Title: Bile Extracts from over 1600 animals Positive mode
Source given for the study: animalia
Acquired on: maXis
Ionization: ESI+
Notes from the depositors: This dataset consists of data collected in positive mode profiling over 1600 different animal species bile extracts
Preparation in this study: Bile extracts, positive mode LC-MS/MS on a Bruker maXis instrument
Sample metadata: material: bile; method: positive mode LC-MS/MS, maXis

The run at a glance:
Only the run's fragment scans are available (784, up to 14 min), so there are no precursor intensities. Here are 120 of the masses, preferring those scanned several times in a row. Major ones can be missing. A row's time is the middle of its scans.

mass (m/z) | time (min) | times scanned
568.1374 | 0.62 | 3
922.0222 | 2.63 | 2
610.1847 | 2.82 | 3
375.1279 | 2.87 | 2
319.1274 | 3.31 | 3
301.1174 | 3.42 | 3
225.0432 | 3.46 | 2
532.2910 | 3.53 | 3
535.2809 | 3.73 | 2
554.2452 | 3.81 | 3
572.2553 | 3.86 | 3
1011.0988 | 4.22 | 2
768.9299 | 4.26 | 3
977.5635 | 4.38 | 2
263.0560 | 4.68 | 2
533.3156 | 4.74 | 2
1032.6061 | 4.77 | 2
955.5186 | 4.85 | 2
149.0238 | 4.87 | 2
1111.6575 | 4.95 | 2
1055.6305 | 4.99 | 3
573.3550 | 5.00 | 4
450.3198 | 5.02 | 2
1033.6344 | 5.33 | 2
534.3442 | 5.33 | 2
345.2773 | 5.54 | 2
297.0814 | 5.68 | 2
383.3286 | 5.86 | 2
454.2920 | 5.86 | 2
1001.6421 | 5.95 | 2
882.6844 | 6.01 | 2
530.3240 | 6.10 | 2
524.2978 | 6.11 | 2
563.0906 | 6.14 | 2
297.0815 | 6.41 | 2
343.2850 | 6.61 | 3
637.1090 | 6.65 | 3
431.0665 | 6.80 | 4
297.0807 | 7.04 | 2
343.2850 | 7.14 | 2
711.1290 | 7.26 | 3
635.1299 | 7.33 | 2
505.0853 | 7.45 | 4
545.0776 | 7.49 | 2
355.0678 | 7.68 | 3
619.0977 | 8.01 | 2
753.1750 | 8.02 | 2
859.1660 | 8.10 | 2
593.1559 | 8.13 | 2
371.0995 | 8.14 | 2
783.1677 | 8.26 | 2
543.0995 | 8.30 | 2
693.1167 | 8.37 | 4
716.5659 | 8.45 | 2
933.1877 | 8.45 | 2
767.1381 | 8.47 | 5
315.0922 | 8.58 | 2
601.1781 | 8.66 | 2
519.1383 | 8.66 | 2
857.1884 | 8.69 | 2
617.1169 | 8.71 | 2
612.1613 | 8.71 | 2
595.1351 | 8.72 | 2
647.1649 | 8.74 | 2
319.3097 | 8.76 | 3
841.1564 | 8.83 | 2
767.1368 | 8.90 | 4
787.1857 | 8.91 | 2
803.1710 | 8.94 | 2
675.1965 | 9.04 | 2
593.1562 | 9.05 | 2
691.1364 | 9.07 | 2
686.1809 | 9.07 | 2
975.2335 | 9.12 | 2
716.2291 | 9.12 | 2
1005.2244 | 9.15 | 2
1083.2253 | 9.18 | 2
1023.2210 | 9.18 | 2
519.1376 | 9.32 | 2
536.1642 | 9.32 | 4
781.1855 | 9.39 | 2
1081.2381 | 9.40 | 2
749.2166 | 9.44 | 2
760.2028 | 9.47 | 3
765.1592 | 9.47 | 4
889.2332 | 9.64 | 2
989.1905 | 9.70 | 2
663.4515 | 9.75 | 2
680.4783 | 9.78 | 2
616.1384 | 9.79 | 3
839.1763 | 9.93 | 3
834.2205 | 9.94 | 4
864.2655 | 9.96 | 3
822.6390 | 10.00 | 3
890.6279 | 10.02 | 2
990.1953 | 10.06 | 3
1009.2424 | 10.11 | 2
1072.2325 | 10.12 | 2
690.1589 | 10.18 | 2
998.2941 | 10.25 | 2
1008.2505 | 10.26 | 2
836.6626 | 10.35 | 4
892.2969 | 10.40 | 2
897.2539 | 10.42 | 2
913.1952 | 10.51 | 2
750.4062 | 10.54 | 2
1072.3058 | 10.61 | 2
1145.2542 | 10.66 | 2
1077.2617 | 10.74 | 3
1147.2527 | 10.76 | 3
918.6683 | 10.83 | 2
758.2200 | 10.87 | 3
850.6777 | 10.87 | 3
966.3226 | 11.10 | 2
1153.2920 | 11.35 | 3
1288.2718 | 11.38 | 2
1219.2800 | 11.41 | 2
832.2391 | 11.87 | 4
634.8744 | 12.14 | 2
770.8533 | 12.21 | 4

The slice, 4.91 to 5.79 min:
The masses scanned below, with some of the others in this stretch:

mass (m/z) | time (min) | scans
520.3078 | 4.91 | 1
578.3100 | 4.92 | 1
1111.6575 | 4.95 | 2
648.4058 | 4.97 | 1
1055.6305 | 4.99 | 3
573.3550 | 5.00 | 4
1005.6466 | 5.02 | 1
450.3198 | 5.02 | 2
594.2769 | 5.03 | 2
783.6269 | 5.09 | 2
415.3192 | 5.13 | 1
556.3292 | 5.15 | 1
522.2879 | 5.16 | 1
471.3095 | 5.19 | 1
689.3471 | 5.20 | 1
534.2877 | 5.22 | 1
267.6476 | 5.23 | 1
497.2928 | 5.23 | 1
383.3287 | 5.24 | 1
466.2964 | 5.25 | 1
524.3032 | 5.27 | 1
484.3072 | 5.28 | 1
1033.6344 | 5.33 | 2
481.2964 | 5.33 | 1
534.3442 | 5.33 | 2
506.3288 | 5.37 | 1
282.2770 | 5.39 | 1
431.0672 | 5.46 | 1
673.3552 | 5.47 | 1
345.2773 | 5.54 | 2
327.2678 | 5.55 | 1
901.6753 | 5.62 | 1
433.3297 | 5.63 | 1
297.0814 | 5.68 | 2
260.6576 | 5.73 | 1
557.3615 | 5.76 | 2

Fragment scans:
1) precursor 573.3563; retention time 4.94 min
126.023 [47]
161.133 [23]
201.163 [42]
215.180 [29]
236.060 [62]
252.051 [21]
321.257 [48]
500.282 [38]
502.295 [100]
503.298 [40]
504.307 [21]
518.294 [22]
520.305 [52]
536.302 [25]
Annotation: Likely formula C29H49NO7S ([M+NH4]+, ion C29H53N2O7S+). Class: Steroids and steroid derivatives. A better scan would help confirm this.
Peak formulas, by exact mass:
520.305: C29H46NO5S+ loss of 2 H2O + NH3
321.257: C16H37N2O2S+
252.051: C11H10NO6+
236.060: C8H14NO5S+
215.180: C16H23+
201.163: C15H21+
161.133: C12H17+
126.023: C2H8NO3S+
Ranked candidates for C29H49NO7S [M+NH4]+:
CC(C(=O)CCC(C)C1CCC2C3C(O)CC4CC(O)CCC4(C)C3CCC12C)C(=O)NCCS(=O)(=O)O (in silico) (0.13)
something else (0.87)

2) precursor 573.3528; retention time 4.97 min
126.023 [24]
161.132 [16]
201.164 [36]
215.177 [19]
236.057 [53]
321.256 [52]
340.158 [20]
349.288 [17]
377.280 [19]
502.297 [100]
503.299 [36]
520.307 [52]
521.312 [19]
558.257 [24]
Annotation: Likely formula C29H49NO7S ([M+NH4]+, ion C29H53N2O7S+). Class: Steroids and steroid derivatives.
Peak formulas, by exact mass:
520.307: C29H46NO5S+ loss of 2 H2O + NH3
502.297: C29H44NO4S+
340.158: C17H26NO4S+
236.057: C8H14NO5S+
215.177: C11H23N2O2+
201.164: C15H21+
161.132: C12H17+
126.023: C2H8NO3S+
Ranked candidates for C29H49NO7S [M+NH4]+:
CC(C(=O)CCC(C)C1CCC2C3C(O)CC4CC(O)CCC4(C)C3CCC12C)C(=O)NCCS(=O)(=O)O (in silico) (0.15)
something else (0.85)

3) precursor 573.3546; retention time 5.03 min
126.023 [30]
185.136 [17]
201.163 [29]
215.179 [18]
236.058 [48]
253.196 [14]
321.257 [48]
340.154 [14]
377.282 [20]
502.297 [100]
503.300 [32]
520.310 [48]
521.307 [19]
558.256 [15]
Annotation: Likely formula C29H49NO7S ([M+NH4]+, ion C29H53N2O7S+).
Peak formulas, by exact mass:
521.307: C28H45N2O5S+
520.310: C29H46NO5S+ loss of 2 H2O + NH3
502.297: C29H44NO4S+
321.257: C16H37N2O2S+
236.058: C8H14NO5S+
215.179: C16H23+
201.163: C15H21+
185.136: C11H21S+
126.023: C2H8NO3S+
Ranked candidates for C29H49NO7S [M+NH4]+:
CC(C(=O)CCC(C)C1CCC2C3C(O)CC4CC(O)CCC4(C)C3CCC12C)C(=O)NCCS(=O)(=O)O (in silico) (0.15)
something else (0.85)

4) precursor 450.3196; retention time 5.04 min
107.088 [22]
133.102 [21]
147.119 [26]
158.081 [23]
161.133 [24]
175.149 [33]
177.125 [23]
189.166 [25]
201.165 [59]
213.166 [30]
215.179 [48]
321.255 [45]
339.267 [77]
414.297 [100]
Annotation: [M+H]+ of C26H43NO5, probably Glycoursodeoxycholic acid, CC(CCC(=O)NCC(=O)O)C1CCC2C3C(O)CC4CC(O)CCC4(C)C3CCC12C. Class: Steroids and steroid derivatives.
Peak formulas, by exact mass:
414.297: C26H40NO3+ loss of 2 H2O
339.267: C24H35O+
321.255: C24H33+
215.179: C16H23+
201.165: C15H21+
175.149: C13H19+
161.133: C12H17+
158.081: C7H12NO3+ (*C(C)CCC(=O)NCC(=O)O)
133.102: C10H13+
Ranked candidates for C26H43NO5 [M+H]+:
Glycoursodeoxycholic acid, CC(CCC(=O)NCC(=O)O)C1CCC2C3C(O)CC4CC(O)CCC4(C)C3CCC12C (0.82)
glycodeoxycholic acid, CC(CCC(=O)NCC(=O)O)C1CCC2C3CCC4CC(O)CCC4(C)C3CC(O)C12C (0.03)
something else (0.15)

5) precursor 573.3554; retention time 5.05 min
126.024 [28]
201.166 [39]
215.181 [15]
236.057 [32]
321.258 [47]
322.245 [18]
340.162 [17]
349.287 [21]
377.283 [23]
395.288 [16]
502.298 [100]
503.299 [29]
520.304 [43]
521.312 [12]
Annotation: Likely formula C29H49NO7S ([M+NH4]+, ion C29H53N2O7S+). Class: Steroids and steroid derivatives.
Peak formulas, by exact mass:
520.304: C29H46NO5S+ loss of 2 H2O + NH3
502.298: C29H44NO4S+
395.288: C22H39N2O4+
236.057: C8H14NO5S+
201.166: C12H25S+
Ranked candidates for C29H49NO7S [M+NH4]+:
CC(C(=O)CCC(C)C1CCC2C3C(O)CC4CC(O)CCC4(C)C3CCC12C)C(=O)NCCS(=O)(=O)O (in silico) (0.15)
something else (0.85)

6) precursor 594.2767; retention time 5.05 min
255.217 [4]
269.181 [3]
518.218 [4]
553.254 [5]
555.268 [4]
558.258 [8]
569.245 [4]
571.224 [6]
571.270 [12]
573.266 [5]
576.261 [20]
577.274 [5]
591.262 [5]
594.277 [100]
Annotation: Neutral losses: 2 H2O to 558.258.

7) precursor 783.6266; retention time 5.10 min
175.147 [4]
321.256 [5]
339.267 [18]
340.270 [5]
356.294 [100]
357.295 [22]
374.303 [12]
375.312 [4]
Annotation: The ion is C48H83N2O6+.
Peak formulas, by exact mass:
375.312: C21H43O5+
374.303: C24H40NO2+
356.294: C24H38NO+
321.256: C24H33+
175.147: C13H19+
Ranked candidates for C24H41NO3 [2M+H]+:
CC(CCC(N)=O)C1CCC2C3CC(O)C4CC(O)CCC4(C)C3CCC12C (in silico) (0.17)
CC(CCC(N)=O)C1CCC2C3C(O)CC4CC(O)CCC4(C)C3CCC12C (0.14)
something else (0.69)

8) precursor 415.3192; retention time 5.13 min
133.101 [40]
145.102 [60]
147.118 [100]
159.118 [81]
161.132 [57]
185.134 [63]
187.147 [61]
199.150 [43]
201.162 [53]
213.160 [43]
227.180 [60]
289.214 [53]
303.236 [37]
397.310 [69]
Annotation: The ion is C27H43O3+. Class: Steroids and steroid derivatives.
Peak formulas, by exact mass:
397.310: C27H41O2+ loss of H2O
289.214: C19H29O2+
227.180: C17H23+
201.162: C15H21+
187.147: C14H19+
185.134: C14H17+
161.132: C12H17+
159.118: C12H15+
147.118: C11H15+
145.102: C11H13+
133.101: C10H13+

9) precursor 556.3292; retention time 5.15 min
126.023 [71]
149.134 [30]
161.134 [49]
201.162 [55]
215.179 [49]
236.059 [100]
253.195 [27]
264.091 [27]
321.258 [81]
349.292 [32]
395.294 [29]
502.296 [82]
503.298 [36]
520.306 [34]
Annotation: The ion is C29H50NO7S+. Class: Steroids and steroid derivatives.
Peak formulas, by exact mass:
520.306: C29H46NO5S+ loss of 2 H2O
502.296: C29H44NO4S+ loss of 3 H2O
321.258: C21H37S+
264.091: C10H18NO5S+
253.195: C19H25+
236.059: C8H14NO5S+
215.179: C16H23+
201.162: C15H21+
161.134: C12H17+
126.023: C2H8NO3S+

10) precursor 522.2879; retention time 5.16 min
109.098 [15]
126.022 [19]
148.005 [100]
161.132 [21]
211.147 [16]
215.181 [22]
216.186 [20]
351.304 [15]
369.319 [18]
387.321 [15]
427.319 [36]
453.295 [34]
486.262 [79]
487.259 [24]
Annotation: The ion is C26H45NNaO6S+. A better scan would help confirm this.
Peak formulas, by exact mass:
427.319: C26H44NaO3+ loss of HNO3S
387.321: C24H44NaO2+
369.319: C23H45OS+
161.132: C12H17+
126.022: C2H8NO3S+
Ranked candidates for C26H45NO6S [M+Na]+:
Taurodeoxycholic acid, CC(CCC(=O)NCCS(=O)(=O)O)C1CCC2C3CCC4CC(O)CCC4(C)C3CC(O)C12C (0.10)
something else (0.90)

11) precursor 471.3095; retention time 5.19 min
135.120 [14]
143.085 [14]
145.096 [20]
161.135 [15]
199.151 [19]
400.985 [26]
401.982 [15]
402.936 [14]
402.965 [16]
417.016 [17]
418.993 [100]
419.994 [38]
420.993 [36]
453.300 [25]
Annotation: Best ion formula, uncertain: C27H44NaO5+. A better scan would help confirm this. Much of the strong signal is not assigned to this ion.

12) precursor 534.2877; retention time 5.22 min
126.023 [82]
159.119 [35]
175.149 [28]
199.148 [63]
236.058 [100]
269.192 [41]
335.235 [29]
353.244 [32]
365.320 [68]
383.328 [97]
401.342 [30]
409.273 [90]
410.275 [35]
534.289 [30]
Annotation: Best ion formula, uncertain: C29H44NO6S+.
Peak formulas, by exact mass:
534.289: C29H44NO6S+ precursor
383.328: C27H43O+
365.320: C27H41+
353.244: C24H33O2+
335.235: C24H31O+
236.058: C8H14NO5S+
199.148: C15H19+
175.149: C13H19+
159.119: C9H19S+
126.023: C2H8NO3S+

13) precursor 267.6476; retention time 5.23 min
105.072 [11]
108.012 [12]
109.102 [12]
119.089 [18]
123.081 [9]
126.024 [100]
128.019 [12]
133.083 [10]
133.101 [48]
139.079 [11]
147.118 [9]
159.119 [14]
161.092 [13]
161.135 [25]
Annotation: Unassigned.

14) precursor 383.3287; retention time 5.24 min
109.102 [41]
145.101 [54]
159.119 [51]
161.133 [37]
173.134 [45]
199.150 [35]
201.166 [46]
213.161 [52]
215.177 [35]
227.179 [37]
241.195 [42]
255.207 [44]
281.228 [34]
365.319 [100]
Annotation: The ion is C27H43O+.

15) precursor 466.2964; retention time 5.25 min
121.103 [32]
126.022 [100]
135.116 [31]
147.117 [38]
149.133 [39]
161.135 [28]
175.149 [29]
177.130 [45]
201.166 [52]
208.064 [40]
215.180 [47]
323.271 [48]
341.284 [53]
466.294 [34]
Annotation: The ion is C26H44NO4S+. Class: Steroids and steroid derivatives.
Peak formulas, by exact mass:
466.294: C26H44NO4S+ precursor
323.271: C24H35+
215.180: C16H23+
208.064: C7H14NO4S+
201.166: C12H25S+
177.130: C9H21OS+
175.149: C13H19+
161.135: C9H21S+
149.133: C11H17+
147.117: C11H15+
135.116: C10H15+
126.022: C2H8NO3S+

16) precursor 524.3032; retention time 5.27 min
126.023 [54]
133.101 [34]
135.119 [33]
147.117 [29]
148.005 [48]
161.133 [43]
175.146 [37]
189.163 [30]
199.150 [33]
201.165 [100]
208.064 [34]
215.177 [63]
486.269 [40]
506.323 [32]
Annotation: Small ions: 161.133 C12H17+, 147.117 C11H15+.

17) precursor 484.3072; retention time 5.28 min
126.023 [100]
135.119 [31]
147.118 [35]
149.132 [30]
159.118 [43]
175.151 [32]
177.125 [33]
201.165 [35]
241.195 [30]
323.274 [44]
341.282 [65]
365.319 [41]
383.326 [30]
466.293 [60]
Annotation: Tentatively Taurolithocholic acid, CC(CCC(=O)NCCS(=O)(=O)O)C1CCC2C3CCC4CC(O)CCC4(C)C3CCC12C (C26H45NO5S, [M+H]+). Class: Steroids and steroid derivatives.
Peak formulas, by exact mass:
341.282: C24H37O+
241.195: C18H25+
201.165: C15H21+
175.151: C10H23S+
159.118: C12H15+
149.132: C11H17+
147.118: C11H15+
126.023: C2H8NO3S+
Ranked candidates for C26H45NO5S [M+H]+:
Taurolithocholic acid, CC(CCC(=O)NCCS(=O)(=O)O)C1CCC2C3CCC4CC(O)CCC4(C)C3CCC12C (0.56)
CC(CCC(=O)NCCS(=O)(=O)O)C1CCC2C3CCC4CC(O)CCC4(C)C3CC(C)C12 (0.04)
something else (0.40)

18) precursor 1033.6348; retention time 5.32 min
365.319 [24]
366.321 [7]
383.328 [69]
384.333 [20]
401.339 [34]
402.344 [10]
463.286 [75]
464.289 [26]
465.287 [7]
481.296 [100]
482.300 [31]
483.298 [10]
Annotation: Best ion formula, uncertain: C54H97O14S2+.
Peak formulas, by exact mass:
401.339: C27H45O2+
383.328: C27H43O+
365.319: C27H41+

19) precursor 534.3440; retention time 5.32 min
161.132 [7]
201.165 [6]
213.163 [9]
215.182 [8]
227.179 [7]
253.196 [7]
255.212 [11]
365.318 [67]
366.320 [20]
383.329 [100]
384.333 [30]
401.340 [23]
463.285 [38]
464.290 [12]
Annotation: Best ion formula, uncertain: C27H52NO7S+.

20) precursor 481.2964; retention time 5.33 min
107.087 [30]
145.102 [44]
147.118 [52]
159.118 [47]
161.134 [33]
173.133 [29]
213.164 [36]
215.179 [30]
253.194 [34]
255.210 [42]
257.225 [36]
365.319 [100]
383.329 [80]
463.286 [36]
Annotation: The ion is C27H45O5S+.
Peak formulas, by exact mass:
463.286: C27H43O4S+ loss of H2O
383.329: C27H43O+ loss of H2O4S
257.225: C19H29+
255.210: C19H27+
253.194: C19H25+
215.179: C16H23+
213.164: C16H21+
173.133: C13H17+
161.134: C12H17+
159.118: C12H15+
147.118: C11H15+
145.102: C11H13+
107.087: C8H11+

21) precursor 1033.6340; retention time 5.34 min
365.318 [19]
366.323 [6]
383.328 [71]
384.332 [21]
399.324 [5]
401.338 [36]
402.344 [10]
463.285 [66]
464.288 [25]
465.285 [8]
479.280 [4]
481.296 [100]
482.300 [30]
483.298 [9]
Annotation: Best ion formula, uncertain: C54H97O14S2+.
Peak formulas, by exact mass:
401.338: C27H45O2+
399.324: C27H43O2+
383.328: C27H43O+
365.318: C27H41+

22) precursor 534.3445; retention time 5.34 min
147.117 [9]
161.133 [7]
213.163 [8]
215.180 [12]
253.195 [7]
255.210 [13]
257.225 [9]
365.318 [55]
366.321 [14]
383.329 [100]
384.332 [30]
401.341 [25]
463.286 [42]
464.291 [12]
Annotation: Best ion formula, uncertain: C27H52NO7S+.

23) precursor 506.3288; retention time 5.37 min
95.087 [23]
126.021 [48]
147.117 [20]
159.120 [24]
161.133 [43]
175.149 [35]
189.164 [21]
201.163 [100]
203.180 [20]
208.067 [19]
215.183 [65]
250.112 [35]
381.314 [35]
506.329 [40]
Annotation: The ion is C29H48NO4S+.
Peak formulas, by exact mass:
506.329: C29H48NO4S+ precursor
381.314: C27H41O+
250.112: C10H20NO4S+
215.183: C13H27S+
203.180: C15H23+
201.163: C15H21+
189.164: C14H21+
175.149: C13H19+
161.133: C12H17+
159.120: C9H19S+
147.117: C11H15+
126.021: C2H8NO3S+

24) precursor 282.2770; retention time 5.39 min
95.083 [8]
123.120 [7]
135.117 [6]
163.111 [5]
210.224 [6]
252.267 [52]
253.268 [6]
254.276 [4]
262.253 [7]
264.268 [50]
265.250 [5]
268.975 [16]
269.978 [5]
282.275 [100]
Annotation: Neutral losses: H2O to 264.268, CH2O to 252.267.

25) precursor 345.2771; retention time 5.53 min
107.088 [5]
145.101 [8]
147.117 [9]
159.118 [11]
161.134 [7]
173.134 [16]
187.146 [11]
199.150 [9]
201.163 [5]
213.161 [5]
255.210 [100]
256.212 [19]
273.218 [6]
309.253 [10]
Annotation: The ion is C23H37O2+. Class: Steroids and steroid derivatives.
Peak formulas, by exact mass:
255.210: C19H27+ loss of C4H10O2
201.163: C15H21+
199.150: C15H19+
187.146: C14H19+
161.134: C12H17+
159.118: C12H15+
147.117: C11H15+
145.101: C11H13+
Ranked candidates for C23H36O2 [M+H]+:
CC(=O)C(C)C1CCC2C3CC=C4CC(O)CCC4(C)C3CCC12C (0.39)
C=C=CC(O)C1CCC2C3CCC4CC(O)CCC4(C)C3CCC12C (0.04)
CC(=O)C(C)C1CCC2C3CCC4C(CCC5(O)CC45)C3CCC12C (0.04)
CC(C1CO1)C1CCC2C3CC=C4CC(O)CCC4(C)C3CCC12C (0.04)
something else (0.49)

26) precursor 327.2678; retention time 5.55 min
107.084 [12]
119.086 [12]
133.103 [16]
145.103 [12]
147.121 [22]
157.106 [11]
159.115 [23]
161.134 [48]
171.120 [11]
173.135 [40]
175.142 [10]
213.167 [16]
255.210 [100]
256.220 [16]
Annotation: Best ion formula, uncertain: C23H35O+.

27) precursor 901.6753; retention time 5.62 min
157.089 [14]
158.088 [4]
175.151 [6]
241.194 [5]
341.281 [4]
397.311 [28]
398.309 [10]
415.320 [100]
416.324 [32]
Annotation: Best ion formula, uncertain: C54H93O10+. Class: Steroids and steroid derivatives.
Peak formulas, by exact mass:
415.320: C27H43O3+
397.311: C27H41O2+
341.281: C24H37O+
241.194: C18H25+
Ranked candidates for C27H46O5 [2M+H]+:
3alpha,7alpha,24-trihydroxy-5beta-cholestan-26-oic acid, CC(CCC(O)C(C)C(=O)O)C1CCC2C3C(O)CC4CC(O)CCC4(C)C3CCC12C (0.21)
CC(CCC(O)C(C)C(=O)O)C1CCC2C3CC(O)C4CC(O)CCC4(C)C3CCC12C (0.06)
3alpha,12alpha,24R-Trihydroxy-5beta-cholestan-26-oic acid, CC(CCC(O)C(C)C(=O)O)C1CCC2C3CCC4CC(O)CCC4(C)C3CC(O)C12C (0.06)
something else (0.67)

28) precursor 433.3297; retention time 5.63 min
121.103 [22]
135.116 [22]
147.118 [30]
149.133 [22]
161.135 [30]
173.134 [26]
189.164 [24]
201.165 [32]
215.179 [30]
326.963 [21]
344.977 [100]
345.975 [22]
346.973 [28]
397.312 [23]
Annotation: The ion is C27H45O4+. A better scan would help confirm this. Much of the strong signal is not assigned to this ion.

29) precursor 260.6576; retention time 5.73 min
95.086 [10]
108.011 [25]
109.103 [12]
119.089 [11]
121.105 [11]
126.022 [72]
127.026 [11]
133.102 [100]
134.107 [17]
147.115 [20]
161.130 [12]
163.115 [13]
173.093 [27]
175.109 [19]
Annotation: No confident match or formula.

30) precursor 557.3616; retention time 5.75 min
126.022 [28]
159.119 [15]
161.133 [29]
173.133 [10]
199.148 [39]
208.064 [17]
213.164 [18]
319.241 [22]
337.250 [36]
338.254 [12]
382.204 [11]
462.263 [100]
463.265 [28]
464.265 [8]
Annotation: Candidate ion formulas, none certain: C29H53N2O6S+ 0.14. Small ions: 161.133 C12H17+.

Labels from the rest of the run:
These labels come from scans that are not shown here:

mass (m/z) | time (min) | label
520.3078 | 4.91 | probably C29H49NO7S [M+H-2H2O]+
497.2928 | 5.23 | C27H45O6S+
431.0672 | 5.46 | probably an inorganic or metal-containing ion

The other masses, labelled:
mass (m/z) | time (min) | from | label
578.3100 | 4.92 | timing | probably [M+Na]+ of the molecule that gives 573.3550 (C29H49NO7S)
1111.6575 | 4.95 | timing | probably [2M+H]+ of the molecule that gives 573.3550 (C29H49NO7S)
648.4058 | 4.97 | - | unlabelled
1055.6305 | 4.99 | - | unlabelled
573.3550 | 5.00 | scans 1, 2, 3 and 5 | probably C29H49NO7S [M+NH4]+
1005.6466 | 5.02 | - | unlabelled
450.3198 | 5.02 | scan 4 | likely Glycoursodeoxycholic acid, C26H43NO5 [M+H]+
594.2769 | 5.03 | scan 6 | unlabelled
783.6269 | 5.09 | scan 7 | C48H83N2O6+
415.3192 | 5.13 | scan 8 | C27H43O3+
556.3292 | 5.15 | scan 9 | C29H50NO7S+
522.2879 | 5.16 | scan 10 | probably C26H45NNaO6S+
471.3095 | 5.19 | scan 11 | tentatively C27H44NaO5+ (the spectrum may be mixed)
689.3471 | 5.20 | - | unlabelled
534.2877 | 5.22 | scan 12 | tentatively C29H44NO6S+
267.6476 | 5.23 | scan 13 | unlabelled
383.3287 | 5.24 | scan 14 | probably C27H43O+
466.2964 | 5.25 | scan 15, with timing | probably [M+H-H2O]+ of the molecule that gives 484.3072 (tentatively Taurolithocholic acid)
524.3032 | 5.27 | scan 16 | unlabelled
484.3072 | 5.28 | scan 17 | tentatively Taurolithocholic acid, C26H45NO5S [M+H]+
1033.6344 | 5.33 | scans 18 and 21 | tentatively C54H97O14S2+
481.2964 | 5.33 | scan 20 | C27H45O5S+
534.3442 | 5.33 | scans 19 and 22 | tentatively C27H52NO7S+
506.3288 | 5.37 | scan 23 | C29H48NO4S+
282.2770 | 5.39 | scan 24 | unlabelled
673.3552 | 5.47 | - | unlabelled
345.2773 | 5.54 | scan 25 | C23H37O2+
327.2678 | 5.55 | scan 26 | tentatively C23H35O+
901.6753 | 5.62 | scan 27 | tentatively C54H93O10+
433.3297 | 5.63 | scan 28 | probably C27H45O4+ (the spectrum may be mixed)
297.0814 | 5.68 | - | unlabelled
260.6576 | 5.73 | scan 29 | unlabelled
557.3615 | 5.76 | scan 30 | unlabelled

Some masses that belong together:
- At 5.00 min, 3 masses probably come from one molecule, C29H49NO7S: 573.3550 [M+NH4]+, 578.3100 [M+Na]+ and 1111.6575 [2M+H]+.
- At 5.28 min, 2 masses probably come from one molecule, tentatively Taurolithocholic acid (C26H45NO5S): 484.3072 [M+H]+ and 466.2964 [M+H-H2O]+.